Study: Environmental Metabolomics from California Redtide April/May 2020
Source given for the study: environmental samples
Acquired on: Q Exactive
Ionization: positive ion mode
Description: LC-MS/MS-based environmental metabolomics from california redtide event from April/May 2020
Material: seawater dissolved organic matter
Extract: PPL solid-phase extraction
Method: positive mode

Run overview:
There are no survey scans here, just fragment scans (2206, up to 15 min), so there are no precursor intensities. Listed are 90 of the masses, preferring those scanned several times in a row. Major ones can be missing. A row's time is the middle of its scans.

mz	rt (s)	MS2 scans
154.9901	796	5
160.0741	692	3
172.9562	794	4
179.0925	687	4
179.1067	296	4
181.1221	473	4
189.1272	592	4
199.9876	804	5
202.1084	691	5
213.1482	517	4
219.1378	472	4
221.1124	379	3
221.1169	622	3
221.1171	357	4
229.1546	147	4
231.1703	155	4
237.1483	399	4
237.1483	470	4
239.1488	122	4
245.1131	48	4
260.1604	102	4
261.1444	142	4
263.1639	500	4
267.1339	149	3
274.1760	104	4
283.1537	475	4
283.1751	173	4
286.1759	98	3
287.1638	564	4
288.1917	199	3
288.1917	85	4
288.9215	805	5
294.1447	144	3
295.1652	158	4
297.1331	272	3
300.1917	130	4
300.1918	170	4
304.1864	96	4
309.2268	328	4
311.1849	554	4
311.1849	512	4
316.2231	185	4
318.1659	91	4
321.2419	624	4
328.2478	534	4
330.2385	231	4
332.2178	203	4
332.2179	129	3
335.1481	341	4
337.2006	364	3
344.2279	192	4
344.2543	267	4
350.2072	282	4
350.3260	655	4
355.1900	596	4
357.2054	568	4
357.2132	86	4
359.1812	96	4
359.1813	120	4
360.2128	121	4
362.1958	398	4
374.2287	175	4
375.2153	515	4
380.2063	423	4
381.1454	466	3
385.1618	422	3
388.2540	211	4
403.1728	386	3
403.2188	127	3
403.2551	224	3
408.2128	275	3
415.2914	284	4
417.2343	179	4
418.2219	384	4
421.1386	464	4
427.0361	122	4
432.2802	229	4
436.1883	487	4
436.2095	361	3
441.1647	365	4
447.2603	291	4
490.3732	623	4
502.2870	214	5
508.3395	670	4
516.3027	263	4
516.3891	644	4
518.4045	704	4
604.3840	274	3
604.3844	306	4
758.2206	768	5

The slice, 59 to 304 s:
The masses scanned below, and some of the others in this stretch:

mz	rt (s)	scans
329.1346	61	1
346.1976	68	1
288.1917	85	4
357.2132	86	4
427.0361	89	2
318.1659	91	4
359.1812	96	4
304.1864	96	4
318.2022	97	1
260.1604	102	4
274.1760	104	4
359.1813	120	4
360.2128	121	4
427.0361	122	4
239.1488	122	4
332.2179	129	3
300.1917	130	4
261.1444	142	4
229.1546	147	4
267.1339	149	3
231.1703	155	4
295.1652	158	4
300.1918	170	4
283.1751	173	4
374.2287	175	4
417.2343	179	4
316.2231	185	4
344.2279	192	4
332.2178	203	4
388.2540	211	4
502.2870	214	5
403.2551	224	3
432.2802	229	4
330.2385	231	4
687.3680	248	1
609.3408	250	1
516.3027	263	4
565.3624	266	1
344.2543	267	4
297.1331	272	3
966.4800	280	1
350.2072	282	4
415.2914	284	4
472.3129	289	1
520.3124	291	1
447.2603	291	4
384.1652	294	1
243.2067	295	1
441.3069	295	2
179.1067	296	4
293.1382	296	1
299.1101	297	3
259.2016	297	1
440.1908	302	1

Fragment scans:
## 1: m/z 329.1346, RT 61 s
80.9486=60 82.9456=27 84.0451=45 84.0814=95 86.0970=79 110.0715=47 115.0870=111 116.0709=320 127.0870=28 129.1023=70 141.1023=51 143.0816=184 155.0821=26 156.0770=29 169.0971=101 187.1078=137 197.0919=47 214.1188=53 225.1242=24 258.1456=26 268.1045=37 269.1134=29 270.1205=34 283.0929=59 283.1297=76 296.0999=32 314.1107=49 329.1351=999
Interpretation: Ion C14H21N2O7+, likely [M+H]+ of C14H20N2O7; structure open. Confidence 0.79.
Assigned peaks:
  84.0451 C4H6NO+
  84.0814 C5H10N+
  86.0970 C5H12N+
  115.0870 C5H11N2O+
  116.0709 C5H10NO2+
  127.0870 C6H11N2O+
  129.1023 C6H13N2O+
  141.1023 C7H13N2O+
  143.0816 C6H11N2O2+
  155.0821 C7H11N2O2+
  169.0971 C8H13N2O2+
  187.1078 C8H15N2O3+
  197.0919 C9H13N2O3+
  225.1242 C11H17N2O3+
  269.1134 C12H17N2O5+ (C2H4O2 lost)
  270.1205 C12H18N2O5+•
  283.0929 C12H15N2O6+ (C2H6O lost)
  283.1297 C13H19N2O5+ (CH2O2 lost)
  314.1107 C13H18N2O7+•
  329.1351 precursor
Possible structures for C14H20N2O7 [M+H]+ (probability):
  CC=C(NC1=C(OC)C(=NCC(=O)O)CC(O)(CO)C1)C(=O)O 0.10
  COC1=C(NCC(=O)O)CC(=CO)C=C1NC(C(=O)O)C(C)O 0.04
  not listed 0.86

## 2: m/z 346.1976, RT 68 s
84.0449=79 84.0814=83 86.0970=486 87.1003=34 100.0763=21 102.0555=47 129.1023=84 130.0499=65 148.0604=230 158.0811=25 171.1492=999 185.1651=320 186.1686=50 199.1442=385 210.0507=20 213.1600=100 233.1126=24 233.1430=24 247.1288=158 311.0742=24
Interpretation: [M+H]+ of C15H27N3O6; a weak lead is Val-Val-Glu, CC(C)C(N)C(=O)NC(C(=O)NC(CCC(=O)O)C(=O)O)C(C)C or something close to it. Confidence 0.52.
Assigned peaks:
  84.0449 C4H6NO+
  84.0814 C5H10N+
  86.0970 C5H12N+
  102.0555 C4H8NO2+
  129.1023 C6H13N2O+
  130.0499 C5H8NO3+
  148.0604 C5H10NO4+
  171.1492 C9H19N2O+
  185.1651 C10H21N2O+
  199.1442 C10H19N2O2+
  213.1600 C11H21N2O2+
  247.1288 C10H19N2O5+ (C5H9NO lost)

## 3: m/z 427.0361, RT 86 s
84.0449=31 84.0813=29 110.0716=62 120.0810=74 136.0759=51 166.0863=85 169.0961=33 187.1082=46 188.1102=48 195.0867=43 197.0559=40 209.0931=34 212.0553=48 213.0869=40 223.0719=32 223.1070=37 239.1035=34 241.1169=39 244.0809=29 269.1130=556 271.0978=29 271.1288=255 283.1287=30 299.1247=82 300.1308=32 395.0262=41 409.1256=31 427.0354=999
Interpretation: Low-mass fragments fit 136.0759 C8H10NO+, 120.0810 C8H10N+, 110.0716 C5H8N3+, 84.0813 C5H10N+, 84.0449 C4H6NO+.

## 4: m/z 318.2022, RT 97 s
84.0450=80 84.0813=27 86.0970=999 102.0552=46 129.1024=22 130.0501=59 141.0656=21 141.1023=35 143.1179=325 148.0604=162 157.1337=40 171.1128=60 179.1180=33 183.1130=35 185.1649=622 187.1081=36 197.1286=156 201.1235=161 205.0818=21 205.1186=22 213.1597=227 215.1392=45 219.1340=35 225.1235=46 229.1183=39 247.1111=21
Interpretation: [M+H]+ of C14H27N3O5; a weak lead is Ile-Ser-Val, CCC(C)C(N)C(=O)NC(CO)C(=O)NC(C(=O)O)C(C)C or something close to it. Confidence 0.51. Class: Polypeptides.
Assigned peaks:
  84.0450 C4H6NO+
  86.0970 C5H12N+
  102.0552 C4H8NO2+
  130.0501 C5H8NO3+
  143.1179 C7H15N2O+
  148.0604 C5H10NO4+
  157.1337 C8H17N2O+
  171.1128 C8H15N2O2+
  185.1649 C10H21N2O+
  197.1286 C10H17N2O2+
  201.1235 C9H17N2O3+
  213.1597 C11H21N2O2+
  215.1392 C10H19N2O3+
  225.1235 C11H17N2O3+

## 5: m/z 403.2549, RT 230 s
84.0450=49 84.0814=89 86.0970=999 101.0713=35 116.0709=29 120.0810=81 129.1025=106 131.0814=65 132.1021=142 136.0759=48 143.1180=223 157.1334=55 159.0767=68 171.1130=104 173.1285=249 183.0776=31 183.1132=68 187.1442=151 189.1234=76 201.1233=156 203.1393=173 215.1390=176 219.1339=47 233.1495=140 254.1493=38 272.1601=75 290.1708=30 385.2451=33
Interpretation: Ion formula probably C18H35N4O6+. Confidence 0.60.
Assigned peaks:
  84.0450 C4H6NO+
  84.0814 C5H10N+
  86.0970 C5H12N+
  120.0810 C8H10N+
  129.1025 C6H13N2O+
  131.0814 C5H11N2O2+
  132.1021 C6H14NO2+
  136.0759 C8H10NO+
  143.1180 C7H15N2O+
  157.1334 C8H17N2O+
  159.0767 C6H11N2O3+
  171.1130 C8H15N2O2+
  173.1285 C8H17N2O2+
  183.1132 C9H15N2O2+
  187.1442 C9H19N2O2+
  189.1234 C8H17N2O3+
  201.1233 C9H17N2O3+
  203.1393 C9H19N2O3+
  215.1390 C10H19N2O3+
  219.1339 C9H19N2O4+
  233.1495 C10H21N2O4+
  272.1601 C12H22N3O4+

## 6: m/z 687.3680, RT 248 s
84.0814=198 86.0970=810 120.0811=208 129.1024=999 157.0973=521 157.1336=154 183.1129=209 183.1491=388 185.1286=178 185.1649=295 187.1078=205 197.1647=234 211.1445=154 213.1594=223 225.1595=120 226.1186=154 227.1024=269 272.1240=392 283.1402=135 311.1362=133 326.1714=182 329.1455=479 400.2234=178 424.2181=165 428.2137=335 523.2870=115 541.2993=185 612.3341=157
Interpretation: Low-mass fragments fit 157.1336 C8H17N2O+, 157.0973 C7H13N2O2+, 129.1024 C6H13N2O+, 120.0811 C8H10N+, 86.0970 C5H12N+, 84.0814 C5H10N+.

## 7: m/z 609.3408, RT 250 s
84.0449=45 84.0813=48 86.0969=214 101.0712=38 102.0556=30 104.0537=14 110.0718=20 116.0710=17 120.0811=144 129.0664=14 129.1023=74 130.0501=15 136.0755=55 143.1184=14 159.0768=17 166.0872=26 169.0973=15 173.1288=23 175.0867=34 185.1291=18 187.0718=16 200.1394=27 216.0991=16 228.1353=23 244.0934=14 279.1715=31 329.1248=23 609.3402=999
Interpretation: Low-mass fragments fit 173.1288 C8H17N2O2+, 166.0872 C9H12NO2+, 159.0768 C6H11N2O3+, 143.1184 C7H15N2O+, 130.0501 C5H8NO3+, 129.1023 C6H13N2O+, 129.0664 C5H9N2O2+, 120.0811 C8H10N+, 116.0710 C5H10NO2+, 102.0556 C4H8NO2+, 101.0712 C4H9N2O+, 86.0969 C5H12N+, 84.0813 C5H10N+, 84.0449 C4H6NO+.

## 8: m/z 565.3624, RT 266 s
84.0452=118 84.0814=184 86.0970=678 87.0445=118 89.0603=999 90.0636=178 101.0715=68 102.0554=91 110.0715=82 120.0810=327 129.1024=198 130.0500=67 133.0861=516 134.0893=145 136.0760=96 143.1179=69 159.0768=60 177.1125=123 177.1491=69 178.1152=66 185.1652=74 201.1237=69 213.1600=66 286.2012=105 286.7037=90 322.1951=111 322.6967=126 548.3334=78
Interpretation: Composition C24H54NO13+; not identified further. The selected precursor is its M+1 isotope peak. Confidence 0.92.

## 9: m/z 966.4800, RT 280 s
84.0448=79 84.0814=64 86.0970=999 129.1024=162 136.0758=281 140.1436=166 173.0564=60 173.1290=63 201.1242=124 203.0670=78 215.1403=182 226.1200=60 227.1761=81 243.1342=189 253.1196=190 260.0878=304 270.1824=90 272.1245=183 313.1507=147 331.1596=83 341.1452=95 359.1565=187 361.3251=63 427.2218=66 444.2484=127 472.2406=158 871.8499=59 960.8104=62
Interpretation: Ion formula probably C43H68N9O16+. Confidence 0.51.
Assigned peaks:
  84.0448 C4H6NO+
  84.0814 C5H10N+
  86.0970 C5H12N+
  129.1024 C6H13N2O+
  136.0758 C8H10NO+
  140.1436 C9H18N+
  173.1290 C8H17N2O2+
  201.1242 C9H17N2O3+
  215.1403 C10H19N2O3+
  227.1761 C12H23N2O2+
  243.1342 C11H19N2O4+
  260.0878 C9H14N3O6+
  270.1824 C13H24N3O3+
  272.1245 C11H18N3O5+
  331.1596 C12H27O10+

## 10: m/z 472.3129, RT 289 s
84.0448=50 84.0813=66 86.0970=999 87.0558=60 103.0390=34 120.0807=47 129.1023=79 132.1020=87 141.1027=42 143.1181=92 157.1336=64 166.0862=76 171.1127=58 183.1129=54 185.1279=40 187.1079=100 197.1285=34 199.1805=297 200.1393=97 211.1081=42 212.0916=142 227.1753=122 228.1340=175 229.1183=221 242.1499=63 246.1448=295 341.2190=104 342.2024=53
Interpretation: Ion C22H42N5O6+, likely [M+H]+ of C22H41N5O6; structure open. Confidence 0.95.
Assigned peaks:
  84.0448 C4H6NO+
  84.0813 C5H10N+
  86.0970 C5H12N+
  87.0558 C3H7N2O+
  120.0807 C8H10N+
  129.1023 C6H13N2O+
  132.1020 C6H14NO2+
  141.1027 C7H13N2O+
  143.1181 C7H15N2O+
  157.1336 C8H17N2O+
  166.0862 C9H12NO2+
  171.1127 C8H15N2O2+
  183.1129 C9H15N2O2+
  185.1279 C9H17N2O2+
  187.1079 C8H15N2O3+
  199.1805 C11H23N2O+
  200.1393 C9H18N3O2+
  211.1081 C10H15N2O3+
  212.0916 C10H14NO4+
  227.1753 C12H23N2O2+
  228.1340 C10H18N3O3+
  229.1183 C10H17N2O4+
  242.1499 C11H20N3O3+
  246.1448 C10H20N3O4+
  341.2190 C16H29N4O4+
  342.2024 C16H28N3O5+

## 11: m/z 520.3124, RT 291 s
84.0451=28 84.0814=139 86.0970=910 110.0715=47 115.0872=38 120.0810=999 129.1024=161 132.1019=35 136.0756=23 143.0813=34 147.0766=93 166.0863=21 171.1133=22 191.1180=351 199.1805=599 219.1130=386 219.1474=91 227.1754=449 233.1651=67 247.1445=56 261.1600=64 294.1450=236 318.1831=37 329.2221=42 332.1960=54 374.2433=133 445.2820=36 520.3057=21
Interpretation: Ion C26H42N5O6+, likely [M+H]+ of C26H41N5O6; structure open. Confidence 1.00.
Assigned peaks:
  84.0814 C5H10N+
  86.0970 C5H12N+
  110.0715 C5H8N3+
  120.0810 C8H10N+
  129.1024 C6H13N2O+
  147.0766 C5H11N2O3+
  191.1180 C11H15N2O+
  199.1805 C11H23N2O+
  219.1130 C12H15N2O2+
  227.1754 C12H23N2O2+
  233.1651 C14H21N2O+
  247.1445 C14H19N2O2+
  261.1600 C15H21N2O2+
  294.1450 C14H20N3O4+
  329.2221 C20H29N2O2+
  332.1960 C18H26N3O3+
  374.2433 C21H32N3O3+

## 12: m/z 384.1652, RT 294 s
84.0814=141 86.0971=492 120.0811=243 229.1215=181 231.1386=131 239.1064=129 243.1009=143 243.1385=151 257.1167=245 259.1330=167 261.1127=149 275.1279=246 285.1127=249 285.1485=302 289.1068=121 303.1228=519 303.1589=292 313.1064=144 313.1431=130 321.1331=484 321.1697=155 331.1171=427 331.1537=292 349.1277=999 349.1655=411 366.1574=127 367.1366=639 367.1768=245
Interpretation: Composition C18H26NO8+; not identified further. Confidence 1.00.
Assigned peaks:
  231.1386 C15H19O2+
  239.1064 C16H15O2+
  243.1009 C15H15O3+
  243.1385 C16H19O2+
  257.1167 C16H17O3+
  259.1330 C16H19O3+
  261.1127 C15H17O4+
  275.1279 C16H19O4+
  285.1127 C17H17O4+
  289.1068 C16H17O5+
  303.1228 C17H19O5+
  313.1064 C18H17O5+
  321.1331 C17H21O6+ (CH5NO2 lost)
  331.1171 C18H19O6+ (2 H2O + NH3 lost)
  349.1277 C18H21O7+ (H2O + NH3 lost)

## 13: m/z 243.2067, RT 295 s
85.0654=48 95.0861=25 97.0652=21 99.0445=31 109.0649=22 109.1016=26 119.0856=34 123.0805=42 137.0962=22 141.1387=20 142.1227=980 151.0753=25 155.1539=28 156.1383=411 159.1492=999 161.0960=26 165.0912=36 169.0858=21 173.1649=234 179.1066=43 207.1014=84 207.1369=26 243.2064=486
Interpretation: Ion C13H27N2O2+, likely [M+H]+ of C13H26N2O2; structure open. Confidence 0.99.
Assigned peaks:
  85.0654 C5H9O+
  123.0805 C8H11O+
  142.1227 C8H16NO+
  156.1383 C9H18NO+ (C4H9NO lost)
  159.1492 C8H19N2O+ (C5H8O lost)
  173.1649 C9H21N2O+ (C4H6O lost)
  243.2064 precursor
Possible structures for C13H26N2O2 [M+H]+ (probability):
  N-[4-(butanoylamino)butyl]-3-methylbutanamide, CCCC(=O)NCCCCNC(=O)CC(C)C 0.28
  CCCCC(=O)NCCCCNC(=O)CCC (in silico) 0.03
  not listed 0.69

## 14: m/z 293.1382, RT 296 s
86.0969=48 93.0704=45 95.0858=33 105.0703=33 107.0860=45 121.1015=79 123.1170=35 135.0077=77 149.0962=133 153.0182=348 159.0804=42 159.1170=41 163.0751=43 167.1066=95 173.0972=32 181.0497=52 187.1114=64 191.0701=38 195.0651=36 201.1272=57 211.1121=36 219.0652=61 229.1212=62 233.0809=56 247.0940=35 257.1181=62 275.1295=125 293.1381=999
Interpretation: C16H21O5+ fits the precursor's mass; [M+H]+ of C16H20O5. Structure not assigned.
Assigned peaks:
  93.0704 C7H9+
  95.0858 C7H11+
  105.0703 C8H9+
  107.0860 C8H11+
  121.1015 C9H13+
  123.1170 C9H15+
  149.0962 C10H13O+
  153.0182 C7H5O4+
  159.0804 C11H11O+
  159.1170 C12H15+
  163.0751 C10H11O2+
  167.1066 C10H15O2+
  173.0972 C12H13O+
  181.0497 C9H9O4+
  187.1114 C13H15O+
  191.0701 C11H11O3+
  195.0651 C10H11O4+ (C6H10O lost)
  201.1272 C14H17O+ (C2H4O4 lost)
  211.1121 C15H15O+
  219.0652 C12H11O4+ (C4H10O lost)
  233.0809 C13H13O4+ (C3H8O lost)
  257.1181 C16H17O3+ (2 H2O lost)
  275.1295 C16H19O4+ (H2O lost)
  293.1381 precursor

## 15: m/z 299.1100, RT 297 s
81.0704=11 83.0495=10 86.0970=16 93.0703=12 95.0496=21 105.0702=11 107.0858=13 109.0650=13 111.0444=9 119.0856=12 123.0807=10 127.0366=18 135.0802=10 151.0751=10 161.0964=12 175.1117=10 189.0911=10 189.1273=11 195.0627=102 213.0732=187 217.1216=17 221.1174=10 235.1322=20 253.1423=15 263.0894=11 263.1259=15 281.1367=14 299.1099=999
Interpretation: Ion C12H20NaO7+, likely [M+Na]+ of C12H20O7; structure open. Confidence 0.96.
Assigned peaks:
  81.0704 C6H9+
  83.0495 C5H7O+
  93.0703 C7H9+
  95.0496 C6H7O+
  105.0702 C8H9+
  107.0858 C8H11+
  109.0650 C7H9O+
  111.0444 C6H7O2+
  119.0856 C9H11+
  123.0807 C8H11O+
  127.0366 C4H8NaO3+
  135.0802 C9H11O+
  151.0751 C9H11O2+
  161.0964 C11H13O+
  195.0627 C8H12NaO4+
  213.0732 C8H14NaO5+ (C4H6O2 lost)
  299.1099 precursor
Possible structures for C12H20O7 [M+Na]+ (probability):
  3R-[3R-(3R-Hydroxybutyryloxy)-butyryloxy)buteric acid, CC(O)CC(=O)OC(C)CC(=O)OC(C)CC(=O)O 0.49
  not listed 0.51

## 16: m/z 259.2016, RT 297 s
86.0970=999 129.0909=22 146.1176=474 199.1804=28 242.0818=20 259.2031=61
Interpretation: Ion C13H27N2O3+, likely [M+H]+ of C13H26N2O3; structure open. Confidence 0.96.
Assigned peaks:
  86.0970 C5H12N+
  146.1176 C7H16NO2+
  259.2031 precursor
Possible structures for C13H26N2O3 [M+H]+ (probability):
  Leu-leu-ome, COC(=O)C(CC(C)C)NC(=O)C(N)CC(C)C 0.23
  not listed 0.77

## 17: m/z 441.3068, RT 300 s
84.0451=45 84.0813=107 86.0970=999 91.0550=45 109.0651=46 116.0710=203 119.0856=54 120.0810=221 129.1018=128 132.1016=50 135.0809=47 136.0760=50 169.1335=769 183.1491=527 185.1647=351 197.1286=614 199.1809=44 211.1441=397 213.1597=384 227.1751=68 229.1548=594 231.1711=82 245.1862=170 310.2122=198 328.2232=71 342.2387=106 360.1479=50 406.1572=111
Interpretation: Ion C22H41N4O5+, likely [M+H]+ of C22H40N4O5; structure open. Confidence 0.98.
Assigned peaks:
  84.0451 C4H6NO+
  84.0813 C5H10N+
  86.0970 C5H12N+
  91.0550 C7H7+
  109.0651 C7H9O+
  116.0710 C5H10NO2+
  119.0856 C9H11+
  120.0810 C8H10N+
  129.1018 C6H13N2O+
  132.1016 C6H14NO2+
  135.0809 C9H11O+
  136.0760 C8H10NO+
  169.1335 C9H17N2O+
  183.1491 C10H19N2O+
  185.1647 C10H21N2O+
  197.1286 C10H17N2O2+
  199.1809 C11H23N2O+
  211.1441 C11H19N2O2+
  213.1597 C11H21N2O2+
  227.1751 C12H23N2O2+
  229.1548 C11H21N2O3+
  231.1711 C11H23N2O3+
  245.1862 C12H25N2O3+
  310.2122 C16H28N3O3+
  328.2232 C16H30N3O4+
  342.2387 C17H32N3O4+ (C5H9NO lost)

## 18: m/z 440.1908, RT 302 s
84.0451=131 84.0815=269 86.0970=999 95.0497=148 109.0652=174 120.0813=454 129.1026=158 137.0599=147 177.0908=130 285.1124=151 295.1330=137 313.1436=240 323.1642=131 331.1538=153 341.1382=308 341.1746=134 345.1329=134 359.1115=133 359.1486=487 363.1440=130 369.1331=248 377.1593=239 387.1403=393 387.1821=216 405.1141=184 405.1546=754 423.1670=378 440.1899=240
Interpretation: Composition C21H30NO9+; not identified further. Confidence 0.99.
Assigned peaks:
  95.0497 C6H7O+
  109.0652 C7H9O+
  137.0599 C8H9O2+
  177.0908 C11H13O2+
  295.1330 C19H19O3+
  313.1436 C19H21O4+
  331.1538 C19H23O5+
  341.1382 C20H21O5+
  345.1329 C19H21O6+
  359.1115 C19H19O7+
  359.1486 C20H23O6+
  363.1440 C19H23O7+ (C2H7NO2 lost)
  369.1331 C21H21O6+
  377.1593 C20H25O7+ (CH5NO2 lost)
  405.1546 C21H25O8+ (H2O + NH3 lost)
  423.1670 C21H27O9+ (NH3 lost)
  440.1899 precursor

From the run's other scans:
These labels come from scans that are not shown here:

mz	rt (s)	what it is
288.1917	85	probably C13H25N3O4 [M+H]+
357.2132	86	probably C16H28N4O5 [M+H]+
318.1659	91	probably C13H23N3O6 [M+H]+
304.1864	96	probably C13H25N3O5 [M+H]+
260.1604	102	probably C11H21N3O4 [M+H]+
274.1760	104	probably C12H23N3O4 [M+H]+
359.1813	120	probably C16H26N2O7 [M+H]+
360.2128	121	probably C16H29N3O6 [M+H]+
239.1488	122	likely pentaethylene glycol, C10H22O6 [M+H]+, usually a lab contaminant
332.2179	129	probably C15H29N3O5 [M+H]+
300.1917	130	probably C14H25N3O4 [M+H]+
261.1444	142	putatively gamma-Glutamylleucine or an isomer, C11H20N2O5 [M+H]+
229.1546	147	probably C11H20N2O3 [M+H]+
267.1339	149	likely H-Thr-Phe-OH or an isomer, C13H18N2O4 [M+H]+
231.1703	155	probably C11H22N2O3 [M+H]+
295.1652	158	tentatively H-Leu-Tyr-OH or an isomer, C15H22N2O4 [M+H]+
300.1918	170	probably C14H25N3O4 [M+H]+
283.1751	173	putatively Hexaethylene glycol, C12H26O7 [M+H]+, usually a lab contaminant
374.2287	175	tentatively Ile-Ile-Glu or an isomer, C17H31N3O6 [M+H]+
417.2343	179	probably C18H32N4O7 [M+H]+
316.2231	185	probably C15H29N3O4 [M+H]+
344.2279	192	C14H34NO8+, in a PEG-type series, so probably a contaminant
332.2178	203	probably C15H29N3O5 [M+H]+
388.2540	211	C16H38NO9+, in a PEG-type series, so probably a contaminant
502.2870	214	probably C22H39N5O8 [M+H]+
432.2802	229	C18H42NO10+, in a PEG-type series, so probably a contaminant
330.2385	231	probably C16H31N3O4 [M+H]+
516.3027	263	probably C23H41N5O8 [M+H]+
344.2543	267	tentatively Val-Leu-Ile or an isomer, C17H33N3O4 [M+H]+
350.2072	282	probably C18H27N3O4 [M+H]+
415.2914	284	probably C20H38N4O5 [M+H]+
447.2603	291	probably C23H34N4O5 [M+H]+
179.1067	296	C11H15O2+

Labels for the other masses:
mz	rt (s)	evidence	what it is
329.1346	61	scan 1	probably C14H20N2O7 [M+H]+
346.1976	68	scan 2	tentatively Val-Val-Glu or an isomer, C15H27N3O6 [M+H]+
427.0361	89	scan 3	unassigned
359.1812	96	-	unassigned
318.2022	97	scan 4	tentatively Ile-Ser-Val or an isomer, C14H27N3O5 [M+H]+
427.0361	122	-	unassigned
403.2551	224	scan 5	tentatively C18H35N4O6+
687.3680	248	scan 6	unassigned
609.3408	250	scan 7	unassigned
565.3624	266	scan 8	perhaps an isotope peak of C24H54NO13+
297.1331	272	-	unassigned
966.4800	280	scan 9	tentatively C43H68N9O16+
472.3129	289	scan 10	probably C22H41N5O6 [M+H]+
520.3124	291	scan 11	probably C26H41N5O6 [M+H]+
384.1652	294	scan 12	C18H26NO8+
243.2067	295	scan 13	probably C13H26N2O2 [M+H]+
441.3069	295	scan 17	probably C22H40N4O5 [M+H]+
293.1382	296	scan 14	probably C16H20O5 [M+H]+
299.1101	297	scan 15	probably C12H20O7 [M+Na]+
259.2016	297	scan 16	probably C13H26N2O3 [M+H]+
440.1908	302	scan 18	C21H30NO9+